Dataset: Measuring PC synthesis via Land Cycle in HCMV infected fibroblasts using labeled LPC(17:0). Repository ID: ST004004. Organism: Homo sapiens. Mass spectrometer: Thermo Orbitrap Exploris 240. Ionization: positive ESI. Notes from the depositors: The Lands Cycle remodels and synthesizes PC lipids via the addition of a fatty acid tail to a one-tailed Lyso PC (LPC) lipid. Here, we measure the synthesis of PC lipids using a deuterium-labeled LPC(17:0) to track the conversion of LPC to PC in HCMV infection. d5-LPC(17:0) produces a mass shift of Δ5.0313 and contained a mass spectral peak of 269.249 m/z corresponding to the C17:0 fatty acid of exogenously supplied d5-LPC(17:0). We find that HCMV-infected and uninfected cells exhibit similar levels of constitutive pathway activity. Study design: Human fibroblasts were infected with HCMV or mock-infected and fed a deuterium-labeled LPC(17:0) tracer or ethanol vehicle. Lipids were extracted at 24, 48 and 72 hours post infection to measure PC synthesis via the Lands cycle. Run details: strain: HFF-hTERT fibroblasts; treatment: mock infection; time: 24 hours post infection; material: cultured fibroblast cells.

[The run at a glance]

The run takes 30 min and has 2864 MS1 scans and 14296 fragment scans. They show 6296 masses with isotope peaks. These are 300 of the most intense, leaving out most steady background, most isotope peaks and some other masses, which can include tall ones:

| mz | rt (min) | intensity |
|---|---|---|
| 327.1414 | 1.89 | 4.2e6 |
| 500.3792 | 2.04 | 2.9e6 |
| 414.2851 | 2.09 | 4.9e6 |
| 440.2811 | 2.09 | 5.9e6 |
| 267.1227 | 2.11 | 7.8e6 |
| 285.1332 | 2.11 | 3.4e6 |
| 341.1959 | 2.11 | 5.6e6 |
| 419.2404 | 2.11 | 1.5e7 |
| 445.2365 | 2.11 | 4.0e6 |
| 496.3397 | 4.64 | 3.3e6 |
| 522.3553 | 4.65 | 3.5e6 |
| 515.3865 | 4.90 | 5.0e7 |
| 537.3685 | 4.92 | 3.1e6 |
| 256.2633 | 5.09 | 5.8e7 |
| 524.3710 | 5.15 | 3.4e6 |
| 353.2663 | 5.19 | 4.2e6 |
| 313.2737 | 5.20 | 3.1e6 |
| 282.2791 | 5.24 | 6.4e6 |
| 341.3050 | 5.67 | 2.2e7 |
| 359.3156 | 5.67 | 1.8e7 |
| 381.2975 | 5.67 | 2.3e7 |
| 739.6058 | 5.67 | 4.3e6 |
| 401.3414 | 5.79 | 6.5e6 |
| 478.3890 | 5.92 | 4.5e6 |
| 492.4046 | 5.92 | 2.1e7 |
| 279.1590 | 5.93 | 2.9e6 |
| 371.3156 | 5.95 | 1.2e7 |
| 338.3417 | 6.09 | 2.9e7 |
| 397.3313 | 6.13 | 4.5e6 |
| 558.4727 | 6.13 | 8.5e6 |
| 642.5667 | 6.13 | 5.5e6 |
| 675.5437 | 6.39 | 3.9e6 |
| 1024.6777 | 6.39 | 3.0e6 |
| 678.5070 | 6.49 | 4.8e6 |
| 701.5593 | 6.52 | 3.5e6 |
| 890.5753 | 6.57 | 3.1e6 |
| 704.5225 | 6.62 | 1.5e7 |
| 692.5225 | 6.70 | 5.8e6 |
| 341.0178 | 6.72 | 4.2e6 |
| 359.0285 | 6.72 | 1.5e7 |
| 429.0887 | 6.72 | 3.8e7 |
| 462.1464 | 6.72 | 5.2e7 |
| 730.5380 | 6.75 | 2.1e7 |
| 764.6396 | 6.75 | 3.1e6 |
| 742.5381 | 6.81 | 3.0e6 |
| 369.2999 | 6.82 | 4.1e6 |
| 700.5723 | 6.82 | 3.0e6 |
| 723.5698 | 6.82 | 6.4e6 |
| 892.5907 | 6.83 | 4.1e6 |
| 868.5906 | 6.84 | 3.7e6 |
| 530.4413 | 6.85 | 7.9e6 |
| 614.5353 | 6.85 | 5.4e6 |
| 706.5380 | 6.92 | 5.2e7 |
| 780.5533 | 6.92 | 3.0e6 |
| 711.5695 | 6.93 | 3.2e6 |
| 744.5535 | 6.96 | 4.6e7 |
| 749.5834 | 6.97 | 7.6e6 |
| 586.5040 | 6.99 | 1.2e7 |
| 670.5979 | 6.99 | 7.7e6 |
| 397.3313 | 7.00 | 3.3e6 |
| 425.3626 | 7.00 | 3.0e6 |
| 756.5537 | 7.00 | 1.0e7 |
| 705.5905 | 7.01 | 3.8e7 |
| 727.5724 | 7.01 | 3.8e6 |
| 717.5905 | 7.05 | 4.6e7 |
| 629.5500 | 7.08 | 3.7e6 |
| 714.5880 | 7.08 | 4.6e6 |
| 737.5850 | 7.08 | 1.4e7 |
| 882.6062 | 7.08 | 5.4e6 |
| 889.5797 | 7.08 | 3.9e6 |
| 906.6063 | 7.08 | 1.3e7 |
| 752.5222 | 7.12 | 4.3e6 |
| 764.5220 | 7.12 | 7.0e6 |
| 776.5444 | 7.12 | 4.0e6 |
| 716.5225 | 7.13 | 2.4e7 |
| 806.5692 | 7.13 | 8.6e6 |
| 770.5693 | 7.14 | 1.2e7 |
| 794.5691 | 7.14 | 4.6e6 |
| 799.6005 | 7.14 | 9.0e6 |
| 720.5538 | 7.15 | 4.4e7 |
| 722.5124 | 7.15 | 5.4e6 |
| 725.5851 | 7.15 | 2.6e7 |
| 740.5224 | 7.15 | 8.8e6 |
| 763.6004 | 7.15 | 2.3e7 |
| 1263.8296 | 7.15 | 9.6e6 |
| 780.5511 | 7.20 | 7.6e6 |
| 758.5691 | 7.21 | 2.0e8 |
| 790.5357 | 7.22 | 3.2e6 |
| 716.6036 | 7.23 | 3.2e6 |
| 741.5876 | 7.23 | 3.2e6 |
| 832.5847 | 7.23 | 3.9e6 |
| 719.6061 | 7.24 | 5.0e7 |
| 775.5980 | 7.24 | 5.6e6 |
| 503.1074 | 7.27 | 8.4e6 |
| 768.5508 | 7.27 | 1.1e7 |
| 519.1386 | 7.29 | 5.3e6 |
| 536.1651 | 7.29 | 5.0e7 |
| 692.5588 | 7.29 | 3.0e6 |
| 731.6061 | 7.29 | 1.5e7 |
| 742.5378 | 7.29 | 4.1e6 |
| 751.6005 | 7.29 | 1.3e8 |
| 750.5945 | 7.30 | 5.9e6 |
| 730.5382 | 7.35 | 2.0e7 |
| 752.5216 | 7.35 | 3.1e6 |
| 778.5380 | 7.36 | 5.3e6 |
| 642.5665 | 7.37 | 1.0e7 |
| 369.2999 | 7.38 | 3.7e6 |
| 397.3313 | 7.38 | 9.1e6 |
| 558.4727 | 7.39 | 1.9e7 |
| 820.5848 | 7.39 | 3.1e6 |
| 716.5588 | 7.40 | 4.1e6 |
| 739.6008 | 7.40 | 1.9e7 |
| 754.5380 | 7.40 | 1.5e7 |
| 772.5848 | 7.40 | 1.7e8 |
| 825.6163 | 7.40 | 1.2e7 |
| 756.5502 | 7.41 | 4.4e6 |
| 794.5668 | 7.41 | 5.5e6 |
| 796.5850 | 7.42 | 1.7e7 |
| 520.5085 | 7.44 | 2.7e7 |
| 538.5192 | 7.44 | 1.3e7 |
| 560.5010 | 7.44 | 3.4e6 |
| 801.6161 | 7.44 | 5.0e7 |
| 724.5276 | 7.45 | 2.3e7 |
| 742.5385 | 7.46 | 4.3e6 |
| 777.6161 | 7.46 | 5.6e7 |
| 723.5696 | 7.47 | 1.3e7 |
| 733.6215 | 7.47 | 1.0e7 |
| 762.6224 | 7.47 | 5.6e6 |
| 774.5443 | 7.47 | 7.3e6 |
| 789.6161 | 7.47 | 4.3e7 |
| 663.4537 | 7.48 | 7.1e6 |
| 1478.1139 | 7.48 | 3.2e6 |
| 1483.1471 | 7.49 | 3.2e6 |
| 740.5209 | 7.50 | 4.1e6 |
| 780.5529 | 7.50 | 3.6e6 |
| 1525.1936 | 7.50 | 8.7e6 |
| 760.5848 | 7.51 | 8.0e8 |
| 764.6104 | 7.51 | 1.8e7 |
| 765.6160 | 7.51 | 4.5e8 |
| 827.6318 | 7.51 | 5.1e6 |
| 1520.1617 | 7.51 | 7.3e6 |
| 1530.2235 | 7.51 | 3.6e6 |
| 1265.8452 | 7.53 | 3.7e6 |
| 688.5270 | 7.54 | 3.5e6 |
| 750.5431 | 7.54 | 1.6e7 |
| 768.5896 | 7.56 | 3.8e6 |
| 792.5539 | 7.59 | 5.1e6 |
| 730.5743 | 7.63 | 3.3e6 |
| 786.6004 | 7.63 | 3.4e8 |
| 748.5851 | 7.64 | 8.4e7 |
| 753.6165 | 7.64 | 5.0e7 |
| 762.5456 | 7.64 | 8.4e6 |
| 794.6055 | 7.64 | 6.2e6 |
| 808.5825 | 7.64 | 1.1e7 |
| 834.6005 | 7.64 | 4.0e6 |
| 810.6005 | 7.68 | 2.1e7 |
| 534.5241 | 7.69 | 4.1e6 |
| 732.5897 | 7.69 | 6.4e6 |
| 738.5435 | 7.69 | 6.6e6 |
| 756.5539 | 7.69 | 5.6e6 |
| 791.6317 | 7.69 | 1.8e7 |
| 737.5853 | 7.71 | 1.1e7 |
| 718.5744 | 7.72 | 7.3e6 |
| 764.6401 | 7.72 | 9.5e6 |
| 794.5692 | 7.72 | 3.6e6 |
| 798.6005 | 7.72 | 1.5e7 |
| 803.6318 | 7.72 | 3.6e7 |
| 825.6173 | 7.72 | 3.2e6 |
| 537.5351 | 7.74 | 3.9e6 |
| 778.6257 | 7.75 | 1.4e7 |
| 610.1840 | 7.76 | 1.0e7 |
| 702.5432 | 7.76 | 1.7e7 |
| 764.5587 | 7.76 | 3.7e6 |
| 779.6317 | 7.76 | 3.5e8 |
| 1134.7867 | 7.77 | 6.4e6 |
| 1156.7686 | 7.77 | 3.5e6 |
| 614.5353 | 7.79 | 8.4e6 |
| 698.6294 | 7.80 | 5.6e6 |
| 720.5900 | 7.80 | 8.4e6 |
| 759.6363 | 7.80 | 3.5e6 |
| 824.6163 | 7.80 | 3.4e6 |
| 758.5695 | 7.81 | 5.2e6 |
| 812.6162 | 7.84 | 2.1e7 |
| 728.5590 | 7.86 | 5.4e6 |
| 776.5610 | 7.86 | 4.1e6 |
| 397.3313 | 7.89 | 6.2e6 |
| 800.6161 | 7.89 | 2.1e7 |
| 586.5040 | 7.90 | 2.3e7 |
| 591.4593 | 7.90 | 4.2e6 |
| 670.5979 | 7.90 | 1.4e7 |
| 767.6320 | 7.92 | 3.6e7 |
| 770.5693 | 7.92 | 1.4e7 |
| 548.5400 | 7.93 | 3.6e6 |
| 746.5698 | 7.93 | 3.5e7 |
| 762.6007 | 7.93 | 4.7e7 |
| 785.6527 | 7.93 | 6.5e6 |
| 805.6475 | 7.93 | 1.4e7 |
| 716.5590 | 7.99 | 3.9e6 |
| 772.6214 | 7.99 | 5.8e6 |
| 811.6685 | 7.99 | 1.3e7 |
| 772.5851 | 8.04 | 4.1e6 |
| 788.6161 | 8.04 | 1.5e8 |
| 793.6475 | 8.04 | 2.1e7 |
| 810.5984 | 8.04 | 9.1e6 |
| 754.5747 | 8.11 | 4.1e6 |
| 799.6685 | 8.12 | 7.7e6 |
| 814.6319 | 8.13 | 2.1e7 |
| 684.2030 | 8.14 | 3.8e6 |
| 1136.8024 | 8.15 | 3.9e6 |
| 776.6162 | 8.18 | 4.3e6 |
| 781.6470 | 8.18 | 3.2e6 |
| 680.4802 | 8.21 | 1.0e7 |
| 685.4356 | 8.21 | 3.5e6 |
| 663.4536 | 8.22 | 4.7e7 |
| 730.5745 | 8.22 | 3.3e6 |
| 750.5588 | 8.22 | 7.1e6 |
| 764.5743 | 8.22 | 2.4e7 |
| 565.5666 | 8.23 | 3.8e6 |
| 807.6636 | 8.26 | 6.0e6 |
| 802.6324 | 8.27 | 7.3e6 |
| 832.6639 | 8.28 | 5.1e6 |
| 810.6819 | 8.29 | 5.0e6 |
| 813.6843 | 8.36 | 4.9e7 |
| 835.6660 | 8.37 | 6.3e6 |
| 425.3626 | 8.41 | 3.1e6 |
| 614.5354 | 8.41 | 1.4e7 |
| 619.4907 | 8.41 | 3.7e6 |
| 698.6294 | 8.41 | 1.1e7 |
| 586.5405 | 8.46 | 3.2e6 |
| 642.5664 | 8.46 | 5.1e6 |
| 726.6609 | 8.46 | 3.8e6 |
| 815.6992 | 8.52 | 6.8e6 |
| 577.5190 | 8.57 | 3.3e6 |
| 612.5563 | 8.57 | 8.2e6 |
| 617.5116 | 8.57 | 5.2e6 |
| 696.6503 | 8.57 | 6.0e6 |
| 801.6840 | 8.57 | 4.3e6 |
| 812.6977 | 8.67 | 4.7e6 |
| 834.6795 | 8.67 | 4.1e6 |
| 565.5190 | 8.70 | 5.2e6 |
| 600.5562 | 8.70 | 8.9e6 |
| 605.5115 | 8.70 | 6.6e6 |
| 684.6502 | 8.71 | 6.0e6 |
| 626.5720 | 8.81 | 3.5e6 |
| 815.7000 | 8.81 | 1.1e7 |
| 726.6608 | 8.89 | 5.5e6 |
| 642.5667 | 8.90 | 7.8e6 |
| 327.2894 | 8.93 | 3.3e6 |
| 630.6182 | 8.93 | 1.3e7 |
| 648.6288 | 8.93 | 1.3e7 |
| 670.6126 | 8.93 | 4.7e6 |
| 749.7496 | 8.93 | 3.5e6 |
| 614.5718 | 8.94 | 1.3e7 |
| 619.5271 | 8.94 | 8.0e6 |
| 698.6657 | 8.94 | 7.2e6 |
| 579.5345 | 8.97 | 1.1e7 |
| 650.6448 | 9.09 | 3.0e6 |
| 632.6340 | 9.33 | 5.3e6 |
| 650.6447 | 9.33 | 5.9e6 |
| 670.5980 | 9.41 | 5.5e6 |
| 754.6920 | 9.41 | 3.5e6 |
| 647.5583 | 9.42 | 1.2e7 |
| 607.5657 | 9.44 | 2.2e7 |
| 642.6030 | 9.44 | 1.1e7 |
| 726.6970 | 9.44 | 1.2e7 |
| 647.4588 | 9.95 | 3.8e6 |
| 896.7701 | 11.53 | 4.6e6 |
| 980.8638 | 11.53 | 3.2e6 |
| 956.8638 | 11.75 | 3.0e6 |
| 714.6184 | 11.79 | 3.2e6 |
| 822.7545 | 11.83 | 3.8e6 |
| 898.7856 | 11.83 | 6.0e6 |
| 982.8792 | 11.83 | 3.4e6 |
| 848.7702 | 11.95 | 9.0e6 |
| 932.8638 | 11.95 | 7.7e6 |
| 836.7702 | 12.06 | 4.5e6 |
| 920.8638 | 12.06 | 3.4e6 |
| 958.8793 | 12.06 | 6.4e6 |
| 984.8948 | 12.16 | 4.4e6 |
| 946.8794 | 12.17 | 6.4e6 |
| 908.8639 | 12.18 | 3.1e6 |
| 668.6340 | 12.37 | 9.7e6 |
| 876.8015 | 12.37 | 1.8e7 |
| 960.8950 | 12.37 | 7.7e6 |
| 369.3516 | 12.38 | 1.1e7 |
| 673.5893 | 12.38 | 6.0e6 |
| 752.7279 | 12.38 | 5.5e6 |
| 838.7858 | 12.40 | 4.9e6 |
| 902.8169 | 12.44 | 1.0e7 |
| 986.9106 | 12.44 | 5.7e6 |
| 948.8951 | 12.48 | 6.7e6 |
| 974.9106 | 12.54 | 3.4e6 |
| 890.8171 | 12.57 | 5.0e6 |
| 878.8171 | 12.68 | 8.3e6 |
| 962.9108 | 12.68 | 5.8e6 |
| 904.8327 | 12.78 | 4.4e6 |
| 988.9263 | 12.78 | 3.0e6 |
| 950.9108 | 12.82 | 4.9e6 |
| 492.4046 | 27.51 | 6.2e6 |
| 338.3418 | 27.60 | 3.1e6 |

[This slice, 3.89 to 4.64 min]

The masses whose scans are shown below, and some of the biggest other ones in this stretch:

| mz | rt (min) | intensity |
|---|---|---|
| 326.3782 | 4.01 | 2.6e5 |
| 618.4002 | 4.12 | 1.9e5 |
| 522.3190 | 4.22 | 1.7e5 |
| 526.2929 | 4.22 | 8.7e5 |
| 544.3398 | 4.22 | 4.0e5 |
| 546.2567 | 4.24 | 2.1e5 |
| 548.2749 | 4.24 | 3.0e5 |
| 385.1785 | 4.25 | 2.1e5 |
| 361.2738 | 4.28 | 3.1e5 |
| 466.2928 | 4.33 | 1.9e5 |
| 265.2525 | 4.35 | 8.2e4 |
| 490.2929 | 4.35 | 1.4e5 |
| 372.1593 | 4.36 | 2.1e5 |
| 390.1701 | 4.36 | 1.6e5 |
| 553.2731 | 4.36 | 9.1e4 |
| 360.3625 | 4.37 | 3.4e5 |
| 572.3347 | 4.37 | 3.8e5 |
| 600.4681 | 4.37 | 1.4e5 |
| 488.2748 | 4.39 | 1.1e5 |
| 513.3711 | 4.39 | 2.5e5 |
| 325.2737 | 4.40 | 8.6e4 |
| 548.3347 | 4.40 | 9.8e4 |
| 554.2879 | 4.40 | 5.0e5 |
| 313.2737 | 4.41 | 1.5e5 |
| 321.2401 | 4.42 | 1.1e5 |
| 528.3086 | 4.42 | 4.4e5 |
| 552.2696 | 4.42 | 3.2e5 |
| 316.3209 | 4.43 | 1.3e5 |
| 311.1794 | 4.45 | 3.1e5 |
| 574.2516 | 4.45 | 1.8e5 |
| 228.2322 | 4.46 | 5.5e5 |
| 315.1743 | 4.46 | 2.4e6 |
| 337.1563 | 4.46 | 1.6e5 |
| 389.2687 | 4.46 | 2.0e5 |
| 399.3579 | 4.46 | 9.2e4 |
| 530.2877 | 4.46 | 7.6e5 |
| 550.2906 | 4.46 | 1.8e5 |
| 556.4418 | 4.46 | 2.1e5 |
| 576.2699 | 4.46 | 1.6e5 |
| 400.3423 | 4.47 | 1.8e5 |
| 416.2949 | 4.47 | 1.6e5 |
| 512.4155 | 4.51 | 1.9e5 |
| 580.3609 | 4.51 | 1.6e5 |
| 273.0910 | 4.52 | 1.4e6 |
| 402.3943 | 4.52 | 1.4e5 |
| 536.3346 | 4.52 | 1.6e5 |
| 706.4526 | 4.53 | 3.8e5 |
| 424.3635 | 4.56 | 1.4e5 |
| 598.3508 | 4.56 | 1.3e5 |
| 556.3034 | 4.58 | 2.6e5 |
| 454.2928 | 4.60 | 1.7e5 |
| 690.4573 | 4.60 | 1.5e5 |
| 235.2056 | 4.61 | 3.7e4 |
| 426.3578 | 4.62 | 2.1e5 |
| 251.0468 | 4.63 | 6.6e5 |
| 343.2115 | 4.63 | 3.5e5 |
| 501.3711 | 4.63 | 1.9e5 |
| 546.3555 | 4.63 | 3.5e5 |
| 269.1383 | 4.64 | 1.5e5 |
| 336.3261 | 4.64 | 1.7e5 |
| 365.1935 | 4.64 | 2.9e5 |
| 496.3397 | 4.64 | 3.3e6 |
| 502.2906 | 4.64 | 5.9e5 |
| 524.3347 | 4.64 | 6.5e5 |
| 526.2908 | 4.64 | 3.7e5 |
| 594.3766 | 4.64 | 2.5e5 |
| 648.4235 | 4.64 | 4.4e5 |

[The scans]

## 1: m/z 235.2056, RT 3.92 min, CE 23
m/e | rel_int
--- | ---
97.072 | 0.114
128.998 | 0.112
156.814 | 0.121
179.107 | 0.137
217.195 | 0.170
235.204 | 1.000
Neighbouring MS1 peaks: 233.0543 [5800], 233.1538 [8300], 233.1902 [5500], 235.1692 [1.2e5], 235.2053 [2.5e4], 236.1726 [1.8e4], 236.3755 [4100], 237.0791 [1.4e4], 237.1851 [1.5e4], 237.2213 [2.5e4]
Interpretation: Best ion formula, uncertain: C16H27O+. The spectrum may be mixed.

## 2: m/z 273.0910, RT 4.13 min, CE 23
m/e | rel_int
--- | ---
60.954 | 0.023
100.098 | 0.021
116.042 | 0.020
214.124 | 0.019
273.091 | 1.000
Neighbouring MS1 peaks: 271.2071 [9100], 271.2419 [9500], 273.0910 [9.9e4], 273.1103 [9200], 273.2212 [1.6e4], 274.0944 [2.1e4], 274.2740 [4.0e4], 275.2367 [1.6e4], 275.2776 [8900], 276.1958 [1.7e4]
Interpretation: Best ion formula, uncertain: C19H13O2+. This scan alone may not settle the call.

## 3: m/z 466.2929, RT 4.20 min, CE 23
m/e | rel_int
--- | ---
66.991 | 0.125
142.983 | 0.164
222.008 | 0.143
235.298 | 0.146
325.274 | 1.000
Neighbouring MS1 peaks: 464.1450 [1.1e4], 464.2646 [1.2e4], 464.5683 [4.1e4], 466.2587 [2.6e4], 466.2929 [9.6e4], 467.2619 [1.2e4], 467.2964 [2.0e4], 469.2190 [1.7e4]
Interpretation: Lipid: LPE 17:1 (C22H44NO7P, [M+H]+). The chain is known only by its carbons and double bonds.
Assigned peaks: 325.274 C20H37O3+

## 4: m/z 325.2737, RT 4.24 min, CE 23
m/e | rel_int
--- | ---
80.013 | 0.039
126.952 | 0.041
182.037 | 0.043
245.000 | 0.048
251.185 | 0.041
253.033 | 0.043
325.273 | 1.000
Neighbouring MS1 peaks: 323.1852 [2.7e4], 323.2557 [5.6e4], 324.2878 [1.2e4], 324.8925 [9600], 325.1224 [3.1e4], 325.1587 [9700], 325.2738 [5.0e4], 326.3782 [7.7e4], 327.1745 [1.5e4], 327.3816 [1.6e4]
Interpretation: Elutes with scan 3, which has this ion among its fragments, so it may be a piece broken off in the ion source. Without that clue: The ion is C20H37O3+. This scan alone may not settle the call.

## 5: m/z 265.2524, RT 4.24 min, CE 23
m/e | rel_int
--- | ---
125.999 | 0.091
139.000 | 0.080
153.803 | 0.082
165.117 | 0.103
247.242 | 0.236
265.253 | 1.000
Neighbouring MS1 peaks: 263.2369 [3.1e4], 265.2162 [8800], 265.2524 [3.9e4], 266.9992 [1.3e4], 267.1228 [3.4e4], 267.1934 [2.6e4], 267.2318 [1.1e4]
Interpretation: Best ion formula, uncertain: C18H33O+. May be an in-source fragment.

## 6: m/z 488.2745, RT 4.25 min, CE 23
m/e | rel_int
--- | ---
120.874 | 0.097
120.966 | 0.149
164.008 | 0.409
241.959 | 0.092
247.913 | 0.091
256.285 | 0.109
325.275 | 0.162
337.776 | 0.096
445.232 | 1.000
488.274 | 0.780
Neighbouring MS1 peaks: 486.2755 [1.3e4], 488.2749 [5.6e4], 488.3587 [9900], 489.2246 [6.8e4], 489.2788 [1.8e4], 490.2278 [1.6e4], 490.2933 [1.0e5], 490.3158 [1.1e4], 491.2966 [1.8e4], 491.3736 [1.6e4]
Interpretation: Comes out with scan 3, and the two masses fit one molecule, C22H44NO7P, as [M+H]+ there and [M+Na]+ here. That would make the ion C22H44NNaO7P+.
Assigned peaks: 488.274 precursor; 445.232 C20H39NaO7P+ loss of C2H5N; 325.275 C20H37O3+; 164.008 C2H8NNaO4P+

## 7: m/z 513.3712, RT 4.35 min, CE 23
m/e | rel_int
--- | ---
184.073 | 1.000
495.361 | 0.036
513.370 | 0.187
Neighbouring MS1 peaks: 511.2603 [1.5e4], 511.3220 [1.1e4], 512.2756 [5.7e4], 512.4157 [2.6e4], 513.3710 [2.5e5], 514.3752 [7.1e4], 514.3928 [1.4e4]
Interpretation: Ranked ion formulas (unconfirmed): C29H54O5P+ 0.08. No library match.

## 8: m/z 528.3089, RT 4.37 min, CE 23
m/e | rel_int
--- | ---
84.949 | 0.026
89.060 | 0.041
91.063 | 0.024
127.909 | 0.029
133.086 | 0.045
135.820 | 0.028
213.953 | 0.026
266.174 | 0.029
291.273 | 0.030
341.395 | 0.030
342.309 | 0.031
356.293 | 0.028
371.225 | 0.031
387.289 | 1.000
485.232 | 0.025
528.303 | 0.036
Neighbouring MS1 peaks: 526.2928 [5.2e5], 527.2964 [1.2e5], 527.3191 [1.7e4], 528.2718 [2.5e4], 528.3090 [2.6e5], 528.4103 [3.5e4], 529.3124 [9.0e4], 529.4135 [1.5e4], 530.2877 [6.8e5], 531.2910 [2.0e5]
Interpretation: lysophosphatidylethanolamine; LPE 22:5; C27H46NO7P; [M+H]+.
Assigned peaks: 528.303 precursor; 387.289 C25H39O3+

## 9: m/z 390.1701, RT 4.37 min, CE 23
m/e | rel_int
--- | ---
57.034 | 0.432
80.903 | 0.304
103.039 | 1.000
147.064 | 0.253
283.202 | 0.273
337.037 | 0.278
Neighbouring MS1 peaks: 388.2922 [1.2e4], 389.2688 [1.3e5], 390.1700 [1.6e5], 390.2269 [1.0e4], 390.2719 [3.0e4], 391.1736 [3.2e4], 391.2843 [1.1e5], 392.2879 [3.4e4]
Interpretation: Best ion formula, uncertain: C24H24NO4+. This ion alone may not settle the call. (p = 0.56).
Assigned peaks: 147.064 C6H11O4+; 103.039 C4H7O3+; 57.034 C3H5O+

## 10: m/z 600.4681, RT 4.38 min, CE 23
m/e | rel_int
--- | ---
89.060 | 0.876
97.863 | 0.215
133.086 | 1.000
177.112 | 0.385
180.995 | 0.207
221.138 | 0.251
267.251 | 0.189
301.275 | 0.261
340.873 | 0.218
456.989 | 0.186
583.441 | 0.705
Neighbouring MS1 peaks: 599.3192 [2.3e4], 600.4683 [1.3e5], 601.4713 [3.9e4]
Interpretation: The ion is C30H66NO10+. (p = 0.98). Class: Organooxygen compounds.
Assigned peaks: 583.441 C30H63O10+ loss of NH3; 301.275 C21H35N+•; 221.138 C10H21O5+; 177.112 C8H17O4+; 133.086 C6H13O3+; 89.060 C4H9O2+

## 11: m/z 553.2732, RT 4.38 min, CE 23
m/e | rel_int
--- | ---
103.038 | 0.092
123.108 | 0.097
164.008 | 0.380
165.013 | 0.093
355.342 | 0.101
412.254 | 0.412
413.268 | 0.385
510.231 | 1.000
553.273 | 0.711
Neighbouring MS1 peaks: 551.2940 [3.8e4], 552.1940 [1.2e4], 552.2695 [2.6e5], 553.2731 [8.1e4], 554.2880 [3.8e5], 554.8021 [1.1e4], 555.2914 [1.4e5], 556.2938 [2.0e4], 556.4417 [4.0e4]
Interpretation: Best ion formula, uncertain: C26H44NNaO8P+. What was isolated is the M+1 isotope of that ion.

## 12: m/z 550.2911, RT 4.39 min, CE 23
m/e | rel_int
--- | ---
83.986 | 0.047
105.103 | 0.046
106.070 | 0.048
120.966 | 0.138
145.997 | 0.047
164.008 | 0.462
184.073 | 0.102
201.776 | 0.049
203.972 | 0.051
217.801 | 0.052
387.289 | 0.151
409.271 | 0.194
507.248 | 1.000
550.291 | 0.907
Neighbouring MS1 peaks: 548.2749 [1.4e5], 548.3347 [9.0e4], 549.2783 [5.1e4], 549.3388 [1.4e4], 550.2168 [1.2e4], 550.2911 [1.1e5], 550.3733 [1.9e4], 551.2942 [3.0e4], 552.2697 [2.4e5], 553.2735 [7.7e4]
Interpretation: Appears at about the same time as scan 8, and the two masses fit one molecule, C27H46NO7P, as [M+H]+ there and [M+Na]+ here. The ion is then C27H46NNaO7P+.
Assigned peaks: 550.291 precursor; 507.248 C25H41NaO7P+ loss of C2H5N; 409.271 C25H38NaO3+; 387.289 C25H39O3+; 164.008 C2H8NNaO4P+; 145.997 C2H6NNaO3P+

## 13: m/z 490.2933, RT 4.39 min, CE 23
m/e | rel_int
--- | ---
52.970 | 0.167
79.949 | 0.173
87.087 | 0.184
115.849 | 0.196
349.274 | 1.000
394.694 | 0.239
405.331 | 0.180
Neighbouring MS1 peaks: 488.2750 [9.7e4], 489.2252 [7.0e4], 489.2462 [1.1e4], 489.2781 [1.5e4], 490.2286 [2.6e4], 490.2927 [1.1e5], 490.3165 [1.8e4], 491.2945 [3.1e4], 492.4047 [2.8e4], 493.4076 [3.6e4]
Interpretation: Lipid: LPE 19:3 (C24H44NO7P, [M+H]+).
Assigned peaks: 349.274 C22H37O3+

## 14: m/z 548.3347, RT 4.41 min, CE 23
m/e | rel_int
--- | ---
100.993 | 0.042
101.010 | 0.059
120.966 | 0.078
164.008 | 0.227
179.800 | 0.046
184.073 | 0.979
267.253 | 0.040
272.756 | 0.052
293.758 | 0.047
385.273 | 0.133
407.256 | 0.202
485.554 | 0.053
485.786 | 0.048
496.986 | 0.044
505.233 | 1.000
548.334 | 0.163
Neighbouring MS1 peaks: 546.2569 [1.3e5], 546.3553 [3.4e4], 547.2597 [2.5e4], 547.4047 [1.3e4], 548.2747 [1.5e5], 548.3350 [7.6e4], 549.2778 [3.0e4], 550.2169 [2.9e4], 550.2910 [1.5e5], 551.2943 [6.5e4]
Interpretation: Best ion formula, uncertain: C27H51NO8P+. This scan alone may not settle the call. (p = 0.81) The spectrum may be mixed.
Assigned peaks: 548.334 precursor; 407.256 C20H40O6P+; 385.273 C25H37O3+; 184.073 C5H15NO4P+

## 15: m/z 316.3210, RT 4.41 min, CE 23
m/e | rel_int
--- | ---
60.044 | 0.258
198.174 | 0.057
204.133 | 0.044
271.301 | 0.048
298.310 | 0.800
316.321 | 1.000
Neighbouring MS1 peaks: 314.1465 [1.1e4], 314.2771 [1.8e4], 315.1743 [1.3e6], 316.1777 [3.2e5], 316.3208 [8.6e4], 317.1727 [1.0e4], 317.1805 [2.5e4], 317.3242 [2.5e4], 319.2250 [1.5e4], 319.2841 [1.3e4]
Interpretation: The ion is C19H42NO2+. (p = 1.00).
Assigned peaks: 316.321 precursor; 298.310 C19H40NO+ loss of H2O; 60.044 C2H6NO+

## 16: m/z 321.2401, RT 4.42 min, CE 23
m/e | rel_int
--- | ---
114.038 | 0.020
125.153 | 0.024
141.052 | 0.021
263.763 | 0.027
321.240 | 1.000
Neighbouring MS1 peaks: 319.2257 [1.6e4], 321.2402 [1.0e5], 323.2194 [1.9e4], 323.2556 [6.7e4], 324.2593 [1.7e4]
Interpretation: Best ion formula, uncertain: C18H34NaO3+. This ion alone may not settle the call.

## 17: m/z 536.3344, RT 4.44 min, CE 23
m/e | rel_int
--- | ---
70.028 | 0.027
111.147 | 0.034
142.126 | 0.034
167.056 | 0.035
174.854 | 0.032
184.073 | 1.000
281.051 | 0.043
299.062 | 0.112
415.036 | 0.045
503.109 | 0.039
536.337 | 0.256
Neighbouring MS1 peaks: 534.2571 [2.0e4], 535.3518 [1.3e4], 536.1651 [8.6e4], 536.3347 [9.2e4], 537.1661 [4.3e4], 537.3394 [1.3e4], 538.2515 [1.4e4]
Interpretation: Tentatively the lipid LPC 18:2;O (C26H50NO8P, [M+H]+). (p = 0.62).
Assigned peaks: 536.337 precursor; 184.073 C5H15NO4P+

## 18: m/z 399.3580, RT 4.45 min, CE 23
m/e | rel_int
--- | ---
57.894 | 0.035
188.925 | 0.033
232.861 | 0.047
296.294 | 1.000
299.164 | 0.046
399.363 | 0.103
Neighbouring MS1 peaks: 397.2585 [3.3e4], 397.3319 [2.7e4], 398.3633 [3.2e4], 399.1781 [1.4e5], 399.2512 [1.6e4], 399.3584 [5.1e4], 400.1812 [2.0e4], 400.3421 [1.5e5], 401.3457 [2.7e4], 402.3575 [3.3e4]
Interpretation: Tentatively pendecamaine, CCCCCCCCCCCCCCCC(=O)NCCC[N+](C)(C)CC(=O)[O-] or a related isomer (C23H46N2O3, [M+H]+). (p = 0.60) Class: Carboxylic acids and derivatives. The spectrum may be mixed.
Assigned peaks: 296.294 C19H38NO+

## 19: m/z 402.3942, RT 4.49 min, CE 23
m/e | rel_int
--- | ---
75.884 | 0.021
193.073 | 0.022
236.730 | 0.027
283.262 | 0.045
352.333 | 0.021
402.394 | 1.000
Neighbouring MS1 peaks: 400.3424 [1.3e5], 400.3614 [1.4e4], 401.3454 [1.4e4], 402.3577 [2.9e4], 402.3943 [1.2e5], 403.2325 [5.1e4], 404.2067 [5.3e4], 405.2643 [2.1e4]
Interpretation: Best ion formula, uncertain: C24H52NO3+. This scan alone may not settle the call.

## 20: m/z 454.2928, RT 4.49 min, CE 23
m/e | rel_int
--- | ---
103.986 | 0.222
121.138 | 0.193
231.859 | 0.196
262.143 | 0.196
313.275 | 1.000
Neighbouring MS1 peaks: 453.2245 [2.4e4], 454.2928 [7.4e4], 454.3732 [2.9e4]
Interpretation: Fragments are those of a lysophosphatidylethanolamine. Mass fits LPE 16:0, C21H44NO7P, as [M+H]+.
Assigned peaks: 313.275 C19H37O3+

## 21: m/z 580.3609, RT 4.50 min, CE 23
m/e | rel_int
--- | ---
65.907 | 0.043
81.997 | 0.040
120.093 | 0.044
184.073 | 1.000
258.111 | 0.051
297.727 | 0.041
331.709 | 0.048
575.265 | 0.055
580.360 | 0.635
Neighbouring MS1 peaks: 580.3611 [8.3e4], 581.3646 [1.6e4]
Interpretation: Tentatively the lipid PC 20:1;O (C28H54NO9P, [M+H]+). (p = 0.57).
Assigned peaks: 580.360 precursor; 184.073 C5H15NO4P+

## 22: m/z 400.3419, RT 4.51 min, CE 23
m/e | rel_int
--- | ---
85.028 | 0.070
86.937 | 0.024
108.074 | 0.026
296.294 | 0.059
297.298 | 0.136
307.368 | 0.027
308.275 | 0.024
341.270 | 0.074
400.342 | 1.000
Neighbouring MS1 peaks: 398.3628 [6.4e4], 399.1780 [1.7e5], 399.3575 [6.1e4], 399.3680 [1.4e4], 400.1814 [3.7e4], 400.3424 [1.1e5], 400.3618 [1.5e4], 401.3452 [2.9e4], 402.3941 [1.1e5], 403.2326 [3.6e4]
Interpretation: The ion is C23H46NO4+. This scan alone may not settle the call.

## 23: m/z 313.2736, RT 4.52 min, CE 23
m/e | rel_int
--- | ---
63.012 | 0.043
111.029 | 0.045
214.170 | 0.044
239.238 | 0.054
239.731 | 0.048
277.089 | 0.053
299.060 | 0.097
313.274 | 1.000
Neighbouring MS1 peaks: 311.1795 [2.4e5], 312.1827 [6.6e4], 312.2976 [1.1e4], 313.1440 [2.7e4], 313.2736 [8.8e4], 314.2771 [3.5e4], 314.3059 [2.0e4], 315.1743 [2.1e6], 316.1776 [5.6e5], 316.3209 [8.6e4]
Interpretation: Best ion formula, uncertain: C19H37O3+. This scan alone may not settle the call.

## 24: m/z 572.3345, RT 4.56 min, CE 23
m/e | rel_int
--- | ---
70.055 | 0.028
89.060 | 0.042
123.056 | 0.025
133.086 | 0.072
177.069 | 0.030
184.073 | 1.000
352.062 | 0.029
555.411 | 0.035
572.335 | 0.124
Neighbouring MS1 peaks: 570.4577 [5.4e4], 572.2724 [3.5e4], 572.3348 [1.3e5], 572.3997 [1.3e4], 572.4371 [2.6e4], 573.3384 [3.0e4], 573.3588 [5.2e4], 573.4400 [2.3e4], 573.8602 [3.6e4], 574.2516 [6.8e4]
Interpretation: Best ion formula, uncertain: C27H52NNaO8P+. This ion alone may not settle the call. (p = 0.60)

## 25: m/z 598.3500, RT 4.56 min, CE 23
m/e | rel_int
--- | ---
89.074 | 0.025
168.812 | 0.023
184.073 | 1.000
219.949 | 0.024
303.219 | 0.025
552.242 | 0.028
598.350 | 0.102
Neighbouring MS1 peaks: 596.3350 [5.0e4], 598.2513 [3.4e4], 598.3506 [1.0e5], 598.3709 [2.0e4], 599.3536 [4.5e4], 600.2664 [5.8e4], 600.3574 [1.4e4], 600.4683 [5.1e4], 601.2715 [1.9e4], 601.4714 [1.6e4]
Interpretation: Best ion formula, uncertain: C31H53NO8P+.
Assigned peaks: 598.350 precursor; 184.073 C5H15NO4P+

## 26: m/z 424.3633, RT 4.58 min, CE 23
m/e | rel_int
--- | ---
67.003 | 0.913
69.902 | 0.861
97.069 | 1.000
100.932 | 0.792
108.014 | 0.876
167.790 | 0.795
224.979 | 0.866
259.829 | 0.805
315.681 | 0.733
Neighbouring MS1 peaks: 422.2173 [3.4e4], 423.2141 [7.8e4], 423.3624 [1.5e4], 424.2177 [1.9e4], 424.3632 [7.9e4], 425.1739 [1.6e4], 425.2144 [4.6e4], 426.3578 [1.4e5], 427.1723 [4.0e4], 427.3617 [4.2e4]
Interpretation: Best ion formula, uncertain: C22H50NO6+. This scan alone may not settle the call.

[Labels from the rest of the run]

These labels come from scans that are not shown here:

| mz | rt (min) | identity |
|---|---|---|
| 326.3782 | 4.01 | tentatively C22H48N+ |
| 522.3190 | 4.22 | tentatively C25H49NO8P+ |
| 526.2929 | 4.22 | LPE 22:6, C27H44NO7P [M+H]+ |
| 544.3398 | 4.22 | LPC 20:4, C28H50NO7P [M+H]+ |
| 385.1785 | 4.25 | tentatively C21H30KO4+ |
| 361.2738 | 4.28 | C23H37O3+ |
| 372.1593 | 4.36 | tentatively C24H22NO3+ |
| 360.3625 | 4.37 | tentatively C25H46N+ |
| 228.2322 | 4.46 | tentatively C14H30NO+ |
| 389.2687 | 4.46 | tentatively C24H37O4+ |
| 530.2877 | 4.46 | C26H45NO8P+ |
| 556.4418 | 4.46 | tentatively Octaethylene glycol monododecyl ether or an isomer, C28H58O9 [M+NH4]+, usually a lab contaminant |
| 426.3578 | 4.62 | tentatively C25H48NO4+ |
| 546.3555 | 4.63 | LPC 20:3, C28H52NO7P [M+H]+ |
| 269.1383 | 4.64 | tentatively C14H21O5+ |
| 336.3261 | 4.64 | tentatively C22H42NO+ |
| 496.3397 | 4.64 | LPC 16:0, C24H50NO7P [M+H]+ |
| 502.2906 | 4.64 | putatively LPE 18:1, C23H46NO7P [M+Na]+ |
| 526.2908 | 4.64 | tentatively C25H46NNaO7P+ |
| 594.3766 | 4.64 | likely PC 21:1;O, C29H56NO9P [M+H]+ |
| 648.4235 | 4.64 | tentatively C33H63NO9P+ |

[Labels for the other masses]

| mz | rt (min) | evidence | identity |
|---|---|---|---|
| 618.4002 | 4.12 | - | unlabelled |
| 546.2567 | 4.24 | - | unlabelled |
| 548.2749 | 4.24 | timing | probably [M+Na]+ of the molecule that gives 526.2929 (LPE 22:6) |
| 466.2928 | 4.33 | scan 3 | LPE 17:1, C22H44NO7P [M+H]+ |
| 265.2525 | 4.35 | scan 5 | tentatively C18H33O+ |
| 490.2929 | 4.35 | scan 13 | LPE 19:3, C24H44NO7P [M+H]+ |
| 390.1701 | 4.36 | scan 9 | tentatively C24H24NO4+ |
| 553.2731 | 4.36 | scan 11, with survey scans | probably an isotope peak of 552.2696 |
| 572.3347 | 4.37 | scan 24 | tentatively C27H52NNaO8P+ |
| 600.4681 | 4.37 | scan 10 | C30H66NO10+ |
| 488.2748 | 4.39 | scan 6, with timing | probably [M+Na]+ of the molecule that gives 466.2928 (LPE 17:1) |
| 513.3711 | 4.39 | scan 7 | unlabelled |
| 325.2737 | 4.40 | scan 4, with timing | C20H37O3+, probably an in-source fragment of the molecule that gives 466.2928 (LPE 17:1) |
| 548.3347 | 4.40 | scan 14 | tentatively C27H51NO8P+ (the spectrum may be mixed) |
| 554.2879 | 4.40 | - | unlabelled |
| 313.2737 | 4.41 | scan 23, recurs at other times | tentatively C19H37O3+ (perhaps background, or a peak's tail) |
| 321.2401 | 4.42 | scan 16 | tentatively C18H34NaO3+ |
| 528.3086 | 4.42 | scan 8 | LPE 22:5, C27H46NO7P [M+H]+ |
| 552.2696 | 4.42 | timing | probably [M+Na]+ of the molecule that gives 530.2877 (C26H44NO8P) |
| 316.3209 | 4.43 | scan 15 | C19H42NO2+ |
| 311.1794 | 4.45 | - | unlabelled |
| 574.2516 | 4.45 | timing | probably [M+2Na-H]+ of the molecule that gives 530.2877 (C26H44NO8P) |
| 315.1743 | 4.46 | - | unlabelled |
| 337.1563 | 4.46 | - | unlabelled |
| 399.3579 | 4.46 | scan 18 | tentatively pendecamaine or an isomer, C23H46N2O3 [M+H]+ (the spectrum may be mixed), usually a lab contaminant |
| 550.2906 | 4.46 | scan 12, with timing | probably [M+Na]+ of the molecule that gives 528.3086 (LPE 22:5) |
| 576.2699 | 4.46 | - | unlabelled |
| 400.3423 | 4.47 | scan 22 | probably C23H46NO4+ |
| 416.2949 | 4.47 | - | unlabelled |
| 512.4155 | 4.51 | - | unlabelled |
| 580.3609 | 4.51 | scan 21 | tentatively PC 20:1;O, C28H54NO9P [M+H]+ |
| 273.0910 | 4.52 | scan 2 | tentatively C19H13O2+ |
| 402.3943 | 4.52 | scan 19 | tentatively C24H52NO3+ |
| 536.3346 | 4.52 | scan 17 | tentatively LPC 18:2;O, C26H50NO8P [M+H]+ |
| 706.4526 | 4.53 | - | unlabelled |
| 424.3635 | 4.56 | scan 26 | tentatively C22H50NO6+ |
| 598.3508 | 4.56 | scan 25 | tentatively C31H53NO8P+ |
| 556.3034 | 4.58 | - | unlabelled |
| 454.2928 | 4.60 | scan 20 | LPE 16:0, C21H44NO7P [M+H]+ |
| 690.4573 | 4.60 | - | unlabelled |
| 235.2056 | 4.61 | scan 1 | tentatively C16H27O+ (the spectrum may be mixed) |
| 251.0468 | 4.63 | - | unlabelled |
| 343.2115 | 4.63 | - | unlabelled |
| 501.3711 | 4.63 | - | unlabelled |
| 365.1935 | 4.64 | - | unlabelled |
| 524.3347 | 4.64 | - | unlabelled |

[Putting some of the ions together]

- At 4.22 min, 2 masses probably come from one molecule, LPE 22:6 (C27H44NO7P): 526.2929 [M+H]+ and 548.2749 [M+Na]+.
- At 4.33 min, 3 masses probably come from one molecule, LPE 17:1 (C22H44NO7P): 466.2928 [M+H]+, 488.2748 [M+Na]+ and 325.2737 fragment.
- At 4.42 min, 2 masses probably come from one molecule, LPE 22:5 (C27H46NO7P): 528.3086 [M+H]+ and 550.2906 [M+Na]+.
- At 4.46 min, 3 masses probably come from one molecule, C26H44NO8P: 530.2877 [M+H]+, 552.2696 [M+Na]+ and 574.2516 [M+2Na-H]+.